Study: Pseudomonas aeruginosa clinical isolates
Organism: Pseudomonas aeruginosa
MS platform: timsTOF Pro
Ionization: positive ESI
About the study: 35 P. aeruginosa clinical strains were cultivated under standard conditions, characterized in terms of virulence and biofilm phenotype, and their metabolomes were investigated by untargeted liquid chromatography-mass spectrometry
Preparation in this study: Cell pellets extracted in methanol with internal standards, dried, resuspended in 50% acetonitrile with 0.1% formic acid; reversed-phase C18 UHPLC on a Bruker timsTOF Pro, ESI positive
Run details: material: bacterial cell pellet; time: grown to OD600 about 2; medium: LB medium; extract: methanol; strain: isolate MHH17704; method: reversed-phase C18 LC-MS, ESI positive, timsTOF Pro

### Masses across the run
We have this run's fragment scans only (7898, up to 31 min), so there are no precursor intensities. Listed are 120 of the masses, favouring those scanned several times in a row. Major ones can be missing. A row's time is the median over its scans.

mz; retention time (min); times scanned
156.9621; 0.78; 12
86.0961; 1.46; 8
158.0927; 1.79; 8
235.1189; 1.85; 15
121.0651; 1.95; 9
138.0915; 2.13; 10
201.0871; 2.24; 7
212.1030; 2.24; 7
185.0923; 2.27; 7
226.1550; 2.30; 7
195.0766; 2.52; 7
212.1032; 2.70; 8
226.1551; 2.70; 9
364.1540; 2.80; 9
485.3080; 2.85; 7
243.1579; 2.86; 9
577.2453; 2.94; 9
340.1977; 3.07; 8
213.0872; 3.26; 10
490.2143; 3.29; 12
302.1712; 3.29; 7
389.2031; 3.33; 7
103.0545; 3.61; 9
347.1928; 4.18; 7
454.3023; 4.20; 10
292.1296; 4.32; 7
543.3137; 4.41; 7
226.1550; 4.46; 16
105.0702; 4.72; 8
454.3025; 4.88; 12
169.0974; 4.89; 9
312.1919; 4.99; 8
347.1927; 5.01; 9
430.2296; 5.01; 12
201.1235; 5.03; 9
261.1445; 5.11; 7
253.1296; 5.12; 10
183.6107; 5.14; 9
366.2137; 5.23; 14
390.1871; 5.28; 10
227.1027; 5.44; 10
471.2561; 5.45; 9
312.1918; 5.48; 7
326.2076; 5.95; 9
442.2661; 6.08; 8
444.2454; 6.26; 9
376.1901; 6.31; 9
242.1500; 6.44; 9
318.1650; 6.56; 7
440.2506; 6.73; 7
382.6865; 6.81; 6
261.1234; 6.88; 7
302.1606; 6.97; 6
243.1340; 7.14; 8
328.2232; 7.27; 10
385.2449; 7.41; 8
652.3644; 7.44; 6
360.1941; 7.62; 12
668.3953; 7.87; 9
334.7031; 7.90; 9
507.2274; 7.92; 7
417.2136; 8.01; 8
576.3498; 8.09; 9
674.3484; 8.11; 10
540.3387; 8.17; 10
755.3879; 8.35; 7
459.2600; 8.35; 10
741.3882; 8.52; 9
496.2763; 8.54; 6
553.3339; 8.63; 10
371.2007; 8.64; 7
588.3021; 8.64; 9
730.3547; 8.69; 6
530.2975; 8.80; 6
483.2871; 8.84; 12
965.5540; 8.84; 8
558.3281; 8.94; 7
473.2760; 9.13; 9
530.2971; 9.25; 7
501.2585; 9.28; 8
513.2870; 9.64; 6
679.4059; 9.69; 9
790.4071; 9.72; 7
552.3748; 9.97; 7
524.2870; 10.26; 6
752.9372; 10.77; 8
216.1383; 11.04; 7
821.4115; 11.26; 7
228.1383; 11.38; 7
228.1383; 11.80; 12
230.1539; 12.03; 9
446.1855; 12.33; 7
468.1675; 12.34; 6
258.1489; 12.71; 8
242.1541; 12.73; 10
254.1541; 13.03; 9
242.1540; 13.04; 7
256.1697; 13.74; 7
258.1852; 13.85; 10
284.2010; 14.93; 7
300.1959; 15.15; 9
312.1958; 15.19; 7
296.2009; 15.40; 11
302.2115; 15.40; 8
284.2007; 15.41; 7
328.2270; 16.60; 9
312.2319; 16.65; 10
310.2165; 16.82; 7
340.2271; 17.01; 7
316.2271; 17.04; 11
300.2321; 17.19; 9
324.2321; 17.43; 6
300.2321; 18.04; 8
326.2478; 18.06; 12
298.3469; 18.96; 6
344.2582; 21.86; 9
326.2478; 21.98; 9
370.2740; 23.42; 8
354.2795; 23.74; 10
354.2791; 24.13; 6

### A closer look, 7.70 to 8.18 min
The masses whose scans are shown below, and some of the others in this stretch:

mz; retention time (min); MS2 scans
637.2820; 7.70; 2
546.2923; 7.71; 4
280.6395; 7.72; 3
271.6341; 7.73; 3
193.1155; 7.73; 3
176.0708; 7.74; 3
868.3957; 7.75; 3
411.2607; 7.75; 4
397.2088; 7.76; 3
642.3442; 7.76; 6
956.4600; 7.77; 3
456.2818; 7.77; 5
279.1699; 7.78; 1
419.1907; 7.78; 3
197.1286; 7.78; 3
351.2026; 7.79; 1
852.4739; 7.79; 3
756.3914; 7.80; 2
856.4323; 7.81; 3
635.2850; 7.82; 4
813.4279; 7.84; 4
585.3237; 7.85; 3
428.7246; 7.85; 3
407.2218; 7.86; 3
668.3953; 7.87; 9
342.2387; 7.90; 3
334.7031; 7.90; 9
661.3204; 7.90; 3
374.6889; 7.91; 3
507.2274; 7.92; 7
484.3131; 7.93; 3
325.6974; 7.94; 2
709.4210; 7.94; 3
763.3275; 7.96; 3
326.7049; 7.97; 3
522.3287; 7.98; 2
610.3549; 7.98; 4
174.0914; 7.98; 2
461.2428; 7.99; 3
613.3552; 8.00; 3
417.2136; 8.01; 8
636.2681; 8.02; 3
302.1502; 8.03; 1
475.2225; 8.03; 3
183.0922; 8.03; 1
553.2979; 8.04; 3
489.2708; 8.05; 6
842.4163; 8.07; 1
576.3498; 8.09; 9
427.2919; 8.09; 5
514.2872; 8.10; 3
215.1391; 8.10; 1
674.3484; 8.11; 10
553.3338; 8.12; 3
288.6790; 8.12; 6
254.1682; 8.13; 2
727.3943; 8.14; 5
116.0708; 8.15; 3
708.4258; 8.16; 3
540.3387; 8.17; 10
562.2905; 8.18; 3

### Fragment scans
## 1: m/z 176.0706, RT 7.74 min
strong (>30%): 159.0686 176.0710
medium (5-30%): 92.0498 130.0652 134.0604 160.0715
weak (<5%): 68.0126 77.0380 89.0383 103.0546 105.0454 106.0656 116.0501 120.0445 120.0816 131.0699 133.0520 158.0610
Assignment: Ion formula C10H10NO2+; adduct and structure open. (p = 1.00) Class: Quinolines and derivatives.

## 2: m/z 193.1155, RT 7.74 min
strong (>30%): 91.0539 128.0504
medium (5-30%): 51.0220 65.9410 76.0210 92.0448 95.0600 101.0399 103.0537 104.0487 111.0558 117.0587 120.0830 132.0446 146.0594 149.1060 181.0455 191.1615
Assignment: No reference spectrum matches. Formula: undetermined.

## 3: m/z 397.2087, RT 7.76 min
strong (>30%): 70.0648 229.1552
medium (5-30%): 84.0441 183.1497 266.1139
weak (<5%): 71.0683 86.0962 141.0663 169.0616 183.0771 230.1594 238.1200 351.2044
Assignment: Fragments: 266.1139 C12H16N3O4+, 229.1552 C11H21N2O3+, 183.1497 C10H19N2O+, 84.0441 C4H6NO+, 70.0648 C4H8N+. Ion formula C18H29N4O6+; adduct and structure open. (p = 1.00) Class: Polypeptides. Possibly formed in the source.

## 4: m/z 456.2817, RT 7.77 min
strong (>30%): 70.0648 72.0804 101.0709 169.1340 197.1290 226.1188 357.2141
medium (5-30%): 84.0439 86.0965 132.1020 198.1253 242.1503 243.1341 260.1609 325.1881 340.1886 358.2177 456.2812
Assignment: Ion C21H38N5O6+, likely [M+H]+ of C21H37N5O6; structure open. (p = 0.96).
Candidates for C21H37N5O6 [M+H]+, with the chance of each:
  CC(C)CC(NC(=O)C(CCC(N)=O)NC(=O)C1CCCN1C(=O)C(N)C(C)C)C(=O)O (in silico): 0.15
  CCC(C)C(NC(=O)C(CCC(N)=O)NC(=O)C1CCCN1C(=O)C(N)C(C)C)C(=O)O (in silico): 0.05
  not listed: 0.80

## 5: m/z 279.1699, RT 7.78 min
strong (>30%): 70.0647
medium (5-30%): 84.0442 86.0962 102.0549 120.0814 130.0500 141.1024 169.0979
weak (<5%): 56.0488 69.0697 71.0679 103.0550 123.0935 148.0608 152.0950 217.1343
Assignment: Fragment formulas: 86.0962 C5H12N+, 70.0647 C4H8N+. Ion C15H23N2O3+, likely [M+H]+ of C15H22N2O3; structure open. (p = 0.92). Class: Carboxylic acids and derivatives.
Candidates for C15H22N2O3 [M+H]+, with the chance of each:
  H-Leu-Phe-OH, CC(C)CC(N)C(=O)NC(Cc1ccccc1)C(=O)O: 0.07
  H-Ile-Phe, CCC(C)C(N)C(=O)NC(Cc1ccccc1)C(=O)O: 0.05
  Phenylalanylisoleucine, CCC(C)C(NC(=O)C(N)Cc1ccccc1)C(=O)O: 0.05
  H-Phe-Leu-OH, CC(C)CC(NC(=O)C(N)Cc1ccccc1)C(=O)O: 0.04
  not listed: 0.79

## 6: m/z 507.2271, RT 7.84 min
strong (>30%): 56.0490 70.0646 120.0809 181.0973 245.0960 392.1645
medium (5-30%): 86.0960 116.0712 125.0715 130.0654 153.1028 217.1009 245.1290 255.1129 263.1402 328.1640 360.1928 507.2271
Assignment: Assigned product ions: 392.1645 C19H26N3O4S+, 181.0973 C9H13N2O2+, 120.0809 C8H10N+, 116.0712 C5H10NO2+, 70.0646 C4H8N+, 56.0490 C3H6N+. Ion C24H35N4O6S+, likely [M+H]+ of C24H34N4O6S; structure open. (p = 0.98).
Candidates for C24H34N4O6S [M+H]+, with the chance of each:
  CS(=O)CCC(N)C(=O)N1CCCC1C(=O)NC(Cc1ccccc1)C(=O)N1CCCC1C(=O)O (in silico): 0.19
  not listed: 0.81

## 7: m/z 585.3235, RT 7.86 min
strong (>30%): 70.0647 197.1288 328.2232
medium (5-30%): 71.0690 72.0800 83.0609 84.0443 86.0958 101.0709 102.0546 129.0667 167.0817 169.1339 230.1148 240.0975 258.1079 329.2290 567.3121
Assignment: Fragment formulas: 328.2232 C16H30N3O4+, 197.1288 C10H17N2O2+, 70.0647 C4H8N+. [M+H]+ of C26H44N6O9; a weak lead is CC(C)CC(NC(=O)C(NC(=O)C1CCCN1C(=O)C(CCC(=O)O)NC(=O)C(N)CCC(N)=O)C(C)C)C(=O)O or something close to it. (p = 0.52).
Candidates for C26H44N6O9 [M+H]+, with the chance of each:
  CC(C)CC(NC(=O)C(NC(=O)C1CCCN1C(=O)C(CCC(=O)O)NC(=O)C(N)CCC(N)=O)C(C)C)C(=O)O: 0.10
  not listed: 0.90

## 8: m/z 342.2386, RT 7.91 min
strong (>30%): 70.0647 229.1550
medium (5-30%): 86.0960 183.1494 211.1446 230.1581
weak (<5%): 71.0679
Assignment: Characteristic ions: 86.0960 leucine/isoleucine immonium, 70.0647 pyrrolinium (proline/pyrrolidine immonium). Putatively diprotin A (C17H31N3O4, [M+H]+): CCC(C)C(N)C(=O)N1CCCC1C(=O)NC(C(=O)O)C(C)CC No standard was run, so an isomer is possible.

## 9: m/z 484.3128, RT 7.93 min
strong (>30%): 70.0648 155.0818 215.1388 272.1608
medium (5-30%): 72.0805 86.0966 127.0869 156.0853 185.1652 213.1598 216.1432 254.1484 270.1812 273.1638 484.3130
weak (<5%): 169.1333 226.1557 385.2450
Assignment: Assigned product ions: 272.1608 C12H22N3O4+, 215.1388 C10H19N2O3+. Ion C23H42N5O6+, likely [M+H]+ of C23H41N5O6; structure open. (p = 1.00).
Candidates for C23H41N5O6 [M+H]+, with the chance of each:
  CC(C)CC(NC(=O)C(N)C(C)C)C(=O)NCC(=O)N1CCCC1C(=O)NC(C(=O)O)C(C)C: 0.47
  CCC(C)C(NC(=O)C(N)C(C)C)C(=O)NCC(=O)N1CCCC1C(=O)NC(C(=O)O)C(C)C (in silico): 0.04
  CCC(C)C(N)C(=O)NC(C(=O)NCC(=O)N1CCCC1C(=O)NC(C(=O)O)C(C)C)C(C)C (in silico): 0.04
  not listed: 0.45

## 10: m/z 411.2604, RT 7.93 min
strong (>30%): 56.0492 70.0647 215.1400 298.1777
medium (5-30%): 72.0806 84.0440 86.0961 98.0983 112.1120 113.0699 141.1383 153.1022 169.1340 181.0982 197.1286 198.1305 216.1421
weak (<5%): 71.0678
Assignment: Ion C20H35N4O5+, likely [M+H]+ of C20H34N4O5; structure open. (p = 0.95)

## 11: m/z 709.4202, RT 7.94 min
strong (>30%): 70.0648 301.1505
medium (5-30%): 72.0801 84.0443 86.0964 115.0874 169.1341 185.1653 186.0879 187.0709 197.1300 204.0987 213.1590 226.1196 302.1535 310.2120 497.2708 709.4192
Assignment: Assigned ions: 497.2708 C22H37N6O7+, 86.0964 C5H12N+, 70.0648 C4H8N+. Ion C33H57N8O9+, likely [M+H]+ of C33H56N8O9; structure open. (p = 0.96) Class: Polypeptides.

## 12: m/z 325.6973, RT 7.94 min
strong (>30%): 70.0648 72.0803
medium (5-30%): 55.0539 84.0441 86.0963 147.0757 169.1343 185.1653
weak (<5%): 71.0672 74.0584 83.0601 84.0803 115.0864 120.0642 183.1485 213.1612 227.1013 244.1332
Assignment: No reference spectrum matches. Formula: undetermined. By mass alone: 86.0963 C5H12N+, 84.0441 C4H6NO+, 72.0803 C4H10N+, 70.0648 C4H8N+, 55.0539 C4H7+. Possible markers: 86.0963 (leucine or isoleucine immonium), 70.0648 (proline immonium).

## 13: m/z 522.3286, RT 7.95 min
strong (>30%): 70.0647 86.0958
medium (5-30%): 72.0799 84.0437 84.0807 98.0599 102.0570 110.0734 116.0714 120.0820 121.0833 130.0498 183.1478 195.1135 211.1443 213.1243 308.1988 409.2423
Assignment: Ion C26H44N5O6+, likely [M+H]+ of C26H43N5O6; structure open. (p = 0.93) Class: Polypeptides. A better scan would help confirm this.

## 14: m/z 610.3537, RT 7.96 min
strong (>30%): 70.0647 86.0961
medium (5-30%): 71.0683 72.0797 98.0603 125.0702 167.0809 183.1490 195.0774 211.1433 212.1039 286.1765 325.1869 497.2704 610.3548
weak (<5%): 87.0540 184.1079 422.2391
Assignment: Assigned product ions: 286.1765 C13H24N3O4+, 212.1039 C9H14N3O3+, 86.0961 C5H12N+, 70.0647 C4H8N+. [M+H]+ of C28H47N7O8; a weak lead is CCC(C)C(N)C(=O)N1CCCC1C(=O)NC(CC(N)=O)C(=O)N1CCCC1C(=O)NC(C(=O)NCC(=O)O)C(C)CC or something close to it. (p = 0.51).
Candidates for C28H47N7O8 [M+H]+, with the chance of each:
  CCC(C)C(N)C(=O)N1CCCC1C(=O)NC(CC(N)=O)C(=O)N1CCCC1C(=O)NC(C(=O)NCC(=O)O)C(C)CC: 0.10
  not listed: 0.90

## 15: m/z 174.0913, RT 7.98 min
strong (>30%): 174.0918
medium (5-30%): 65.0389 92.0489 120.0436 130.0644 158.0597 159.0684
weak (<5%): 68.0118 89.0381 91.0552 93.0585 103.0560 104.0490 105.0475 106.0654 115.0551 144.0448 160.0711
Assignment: Assigned ions: 158.0597 C10H8NO+, 130.0644 C9H8N+, 92.0489 C6H6N+, 65.0389 C5H5+. Ion C11H12NO+, likely [M+H]+ of C11H11NO; structure open. (p = 0.84)

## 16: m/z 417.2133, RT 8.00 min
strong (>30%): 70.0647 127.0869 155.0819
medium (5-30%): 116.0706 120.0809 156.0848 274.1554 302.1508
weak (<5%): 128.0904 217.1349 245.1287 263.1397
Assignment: Ion C21H29N4O5+, likely [M+H]+ of C21H28N4O5; structure open. (p = 1.00). Class: Polypeptides.
Candidates for C21H28N4O5 [M+H]+, with the chance of each:
  NCC(=O)N1CCCC1C(=O)NC(Cc1ccccc1)C(=O)N1CCCC1C(=O)O (in silico): 0.21
  not listed: 0.79

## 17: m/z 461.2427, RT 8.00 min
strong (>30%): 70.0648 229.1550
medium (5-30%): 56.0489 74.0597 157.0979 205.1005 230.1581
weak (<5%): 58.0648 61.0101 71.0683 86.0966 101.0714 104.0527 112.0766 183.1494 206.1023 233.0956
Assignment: Assigned product ions: 229.1550 C11H21N2O3+, 157.0979 C7H13N2O2+, 112.0766 C6H10NO+, 74.0597 C3H8NO+, 70.0648 C4H8N+, 56.0489 C3H6N+. Ion formula C20H37N4O6S+; adduct and structure open. (p = 1.00) Class: Carboxylic acids and derivatives.

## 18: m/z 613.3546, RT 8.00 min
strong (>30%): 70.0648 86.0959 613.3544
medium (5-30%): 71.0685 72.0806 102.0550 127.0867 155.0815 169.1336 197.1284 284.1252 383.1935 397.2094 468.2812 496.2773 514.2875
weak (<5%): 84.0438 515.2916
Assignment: Fragment formulas: 86.0959 C5H12N+, 70.0648 C4H8N+. Ion C28H49N6O9+, likely [M+H]+ of C28H48N6O9; structure open. (p = 0.94)

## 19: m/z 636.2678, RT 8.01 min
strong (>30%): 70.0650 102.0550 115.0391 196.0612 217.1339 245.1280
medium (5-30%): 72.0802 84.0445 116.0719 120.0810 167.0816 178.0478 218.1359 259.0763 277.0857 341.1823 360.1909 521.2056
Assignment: Fragment formulas: 245.1280 C14H17N2O2+, 217.1339 C13H17N2O+, 70.0650 C4H8N+. Ion C29H42N5O9S+, likely [M+H]+ of C29H41N5O9S; structure open. (p = 0.86). Class: Polypeptides.
Candidates for C29H41N5O9S [M+H]+, with the chance of each:
  CS(=O)CCC(NC(=O)C(N)CCC(=O)O)C(=O)N1CCCC1C(=O)NC(Cc1ccccc1)C(=O)N1CCCC1C(=O)O (in silico): 0.15
  not listed: 0.85

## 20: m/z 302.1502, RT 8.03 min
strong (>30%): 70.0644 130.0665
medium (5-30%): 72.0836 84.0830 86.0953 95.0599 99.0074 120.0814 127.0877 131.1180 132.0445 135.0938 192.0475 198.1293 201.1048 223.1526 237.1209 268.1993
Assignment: Tentative composition C16H20N3O3+. Possibly formed in the source. (p = 0.81)

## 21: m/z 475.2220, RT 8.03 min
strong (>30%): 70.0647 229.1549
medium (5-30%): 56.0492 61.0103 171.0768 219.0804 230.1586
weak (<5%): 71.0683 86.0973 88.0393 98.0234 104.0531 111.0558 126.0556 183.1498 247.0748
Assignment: Ion formula C20H35N4O7S+; adduct and structure open. (p = 1.00)

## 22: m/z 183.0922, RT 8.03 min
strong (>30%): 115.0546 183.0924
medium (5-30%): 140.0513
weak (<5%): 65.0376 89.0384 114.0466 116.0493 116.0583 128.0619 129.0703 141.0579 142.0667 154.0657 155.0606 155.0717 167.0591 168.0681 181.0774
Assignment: Likely Harman, Cc1nccc2c1[nH]c1ccccc12 (C12H10N2, [M+H]+). (p = 0.79). Class: Harmala alkaloids.
Candidates for C12H10N2 [M+H]+, with the chance of each:
  Harman, Cc1nccc2c1[nH]c1ccccc12: 0.79
  not listed: 0.21

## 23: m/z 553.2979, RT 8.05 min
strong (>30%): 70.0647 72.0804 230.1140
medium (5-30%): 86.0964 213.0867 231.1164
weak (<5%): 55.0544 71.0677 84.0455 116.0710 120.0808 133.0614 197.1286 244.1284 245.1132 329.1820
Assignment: Ion C25H41N6O8+, likely [M+H]+ of C25H40N6O8; structure open. (p = 0.97).
Candidates for C25H40N6O8 [M+H]+, with the chance of each:
  CCC(C)C(NC(=O)C1CCC(=O)N1)C(=O)NC(C(=O)N1CCCC1C(=O)NC(CC(N)=O)C(=O)O)C(C)C (in silico): 0.16
  CC(C)CC(NC(=O)C1CCC(=O)N1)C(=O)NC(C(=O)N1CCCC1C(=O)NC(CC(N)=O)C(=O)O)C(C)C (in silico): 0.03
  not listed: 0.81

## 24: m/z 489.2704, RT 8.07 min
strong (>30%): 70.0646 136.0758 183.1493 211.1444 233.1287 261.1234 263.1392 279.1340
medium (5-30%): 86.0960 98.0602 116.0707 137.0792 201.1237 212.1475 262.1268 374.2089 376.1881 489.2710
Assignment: Assigned product ions: 211.1444 C11H19N2O2+, 70.0646 C4H8N+. [M+H]+ of C25H36N4O6; a weak lead is CC(C)CC(N)C(=O)N1CCCC1C(=O)NC(Cc1ccc(O)cc1)C(=O)N1CCCC1C(=O)O or something close to it. (p = 0.65) Class: Polypeptides.

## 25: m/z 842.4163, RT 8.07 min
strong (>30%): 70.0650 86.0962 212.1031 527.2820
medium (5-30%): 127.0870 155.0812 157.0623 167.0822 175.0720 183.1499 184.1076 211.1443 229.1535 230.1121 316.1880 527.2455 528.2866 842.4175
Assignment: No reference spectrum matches. Formula: undetermined. By mass alone: 167.0822 C8H11N2O2+, 127.0870 C6H11N2O+, 86.0962 C5H12N+, 70.0650 C4H8N+. Possible markers: 86.0962 (leucine or isoleucine immonium), 70.0650 (proline immonium).

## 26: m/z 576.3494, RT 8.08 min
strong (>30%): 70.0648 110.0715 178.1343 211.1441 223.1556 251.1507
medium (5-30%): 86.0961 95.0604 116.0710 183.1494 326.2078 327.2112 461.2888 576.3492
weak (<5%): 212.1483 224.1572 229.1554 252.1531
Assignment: Ion C28H46N7O6+, likely [M+H]+ of C28H45N7O6; structure open. (p = 0.98) Class: Polypeptides.

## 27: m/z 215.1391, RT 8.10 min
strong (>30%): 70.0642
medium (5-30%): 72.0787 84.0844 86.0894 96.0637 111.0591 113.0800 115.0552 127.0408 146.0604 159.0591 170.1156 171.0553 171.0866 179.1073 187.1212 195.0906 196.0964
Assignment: Assigned ions: 115.0552 C9H7+, 70.0642 C4H8N+. Tentative composition C10H19N2O3+. (p = 0.81) Class: Carboxylic acids and derivatives. Possibly formed in the source.

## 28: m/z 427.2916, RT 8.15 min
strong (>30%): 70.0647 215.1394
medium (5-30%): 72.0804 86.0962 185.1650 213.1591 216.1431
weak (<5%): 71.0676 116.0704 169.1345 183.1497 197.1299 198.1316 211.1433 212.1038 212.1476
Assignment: Ion C21H39N4O5+, likely [M+H]+ of C21H38N4O5; structure open. (p = 0.98).
Candidates for C21H38N4O5 [M+H]+, with the chance of each:
  CC(C)CC(NC(=O)C(N)C(C)C)C(=O)N1CCCC1C(=O)NC(C(=O)O)C(C)C: 0.15
  CCC(C)C(NC(=O)C(N)C(C)C)C(=O)N1CCCC1C(=O)NC(C(=O)O)C(C)C (in silico): 0.07
  not listed: 0.78

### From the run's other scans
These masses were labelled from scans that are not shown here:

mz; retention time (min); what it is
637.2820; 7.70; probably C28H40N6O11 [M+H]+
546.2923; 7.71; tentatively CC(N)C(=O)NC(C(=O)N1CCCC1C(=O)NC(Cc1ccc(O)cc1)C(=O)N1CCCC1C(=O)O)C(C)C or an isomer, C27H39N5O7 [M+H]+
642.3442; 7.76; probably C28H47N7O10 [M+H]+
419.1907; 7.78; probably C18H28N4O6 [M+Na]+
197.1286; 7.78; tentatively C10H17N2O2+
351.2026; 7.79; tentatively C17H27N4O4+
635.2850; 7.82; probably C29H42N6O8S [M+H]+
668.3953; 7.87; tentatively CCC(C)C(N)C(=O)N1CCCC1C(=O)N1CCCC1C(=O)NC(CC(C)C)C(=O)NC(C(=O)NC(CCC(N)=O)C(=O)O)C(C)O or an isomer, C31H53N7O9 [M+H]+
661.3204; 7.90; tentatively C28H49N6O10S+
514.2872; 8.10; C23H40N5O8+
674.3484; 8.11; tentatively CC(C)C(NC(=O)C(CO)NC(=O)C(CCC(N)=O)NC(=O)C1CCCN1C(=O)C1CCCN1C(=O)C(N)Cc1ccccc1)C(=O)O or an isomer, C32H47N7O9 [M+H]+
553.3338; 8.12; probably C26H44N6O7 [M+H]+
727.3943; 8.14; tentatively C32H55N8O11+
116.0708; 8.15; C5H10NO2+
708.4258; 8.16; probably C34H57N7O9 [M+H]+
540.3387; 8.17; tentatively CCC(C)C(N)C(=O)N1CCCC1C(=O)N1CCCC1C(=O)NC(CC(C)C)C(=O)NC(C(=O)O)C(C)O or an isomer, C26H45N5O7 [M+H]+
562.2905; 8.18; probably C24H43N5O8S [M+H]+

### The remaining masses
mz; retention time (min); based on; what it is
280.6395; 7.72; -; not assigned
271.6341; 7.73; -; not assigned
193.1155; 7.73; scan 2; not assigned
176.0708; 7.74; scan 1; C10H10NO2+
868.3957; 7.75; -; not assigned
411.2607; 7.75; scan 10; probably C20H34N4O5 [M+H]+
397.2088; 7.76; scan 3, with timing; probably [M+H]+ of the molecule that gives 419.1907 (C18H28N4O6)
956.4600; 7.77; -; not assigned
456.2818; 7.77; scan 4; probably C21H37N5O6 [M+H]+
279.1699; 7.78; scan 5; probably C15H22N2O3 [M+H]+
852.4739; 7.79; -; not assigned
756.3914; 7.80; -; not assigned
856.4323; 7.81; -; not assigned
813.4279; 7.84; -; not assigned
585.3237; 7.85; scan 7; tentatively CC(C)CC(NC(=O)C(NC(=O)C1CCCN1C(=O)C(CCC(=O)O)NC(=O)C(N)CCC(N)=O)C(C)C)C(=O)O or an isomer, C26H44N6O9 [M+H]+
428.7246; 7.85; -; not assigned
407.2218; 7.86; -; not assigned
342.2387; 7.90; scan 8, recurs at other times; putatively diprotin A or an isomer, C17H31N3O4 [M+H]+ (perhaps background, or a peak's tail)
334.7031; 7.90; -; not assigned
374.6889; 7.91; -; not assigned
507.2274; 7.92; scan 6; probably C24H34N4O6S [M+H]+
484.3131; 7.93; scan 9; probably C23H41N5O6 [M+H]+
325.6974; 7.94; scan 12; not assigned
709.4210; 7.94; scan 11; probably C33H56N8O9 [M+H]+
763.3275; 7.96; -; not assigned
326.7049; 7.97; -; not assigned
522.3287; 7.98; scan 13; probably C26H43N5O6 [M+H]+
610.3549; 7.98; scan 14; tentatively CCC(C)C(N)C(=O)N1CCCC1C(=O)NC(CC(N)=O)C(=O)N1CCCC1C(=O)NC(C(=O)NCC(=O)O)C(C)CC or an isomer, C28H47N7O8 [M+H]+
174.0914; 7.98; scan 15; probably C11H11NO [M+H]+
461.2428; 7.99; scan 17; C20H37N4O6S+
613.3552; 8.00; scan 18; probably C28H48N6O9 [M+H]+
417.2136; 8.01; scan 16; probably C21H28N4O5 [M+H]+
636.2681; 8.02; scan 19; probably C29H41N5O9S [M+H]+
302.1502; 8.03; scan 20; tentatively C16H20N3O3+
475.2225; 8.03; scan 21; C20H35N4O7S+
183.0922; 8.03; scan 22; likely Harman, C12H10N2 [M+H]+
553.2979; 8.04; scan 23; probably C25H40N6O8 [M+H]+
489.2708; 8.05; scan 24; tentatively CC(C)CC(N)C(=O)N1CCCC1C(=O)NC(Cc1ccc(O)cc1)C(=O)N1CCCC1C(=O)O or an isomer, C25H36N4O6 [M+H]+
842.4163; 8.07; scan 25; not assigned
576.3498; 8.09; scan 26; probably C28H45N7O6 [M+H]+
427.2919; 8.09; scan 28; probably C21H38N4O5 [M+H]+
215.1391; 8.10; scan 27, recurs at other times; tentatively C10H19N2O3+ (perhaps background, or a peak's tail)
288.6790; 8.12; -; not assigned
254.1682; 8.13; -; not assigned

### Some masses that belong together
- At 7.78 min, 2 masses probably come from one molecule, C18H28N4O6: 419.1907 [M+Na]+ and 397.2088 [M+H]+.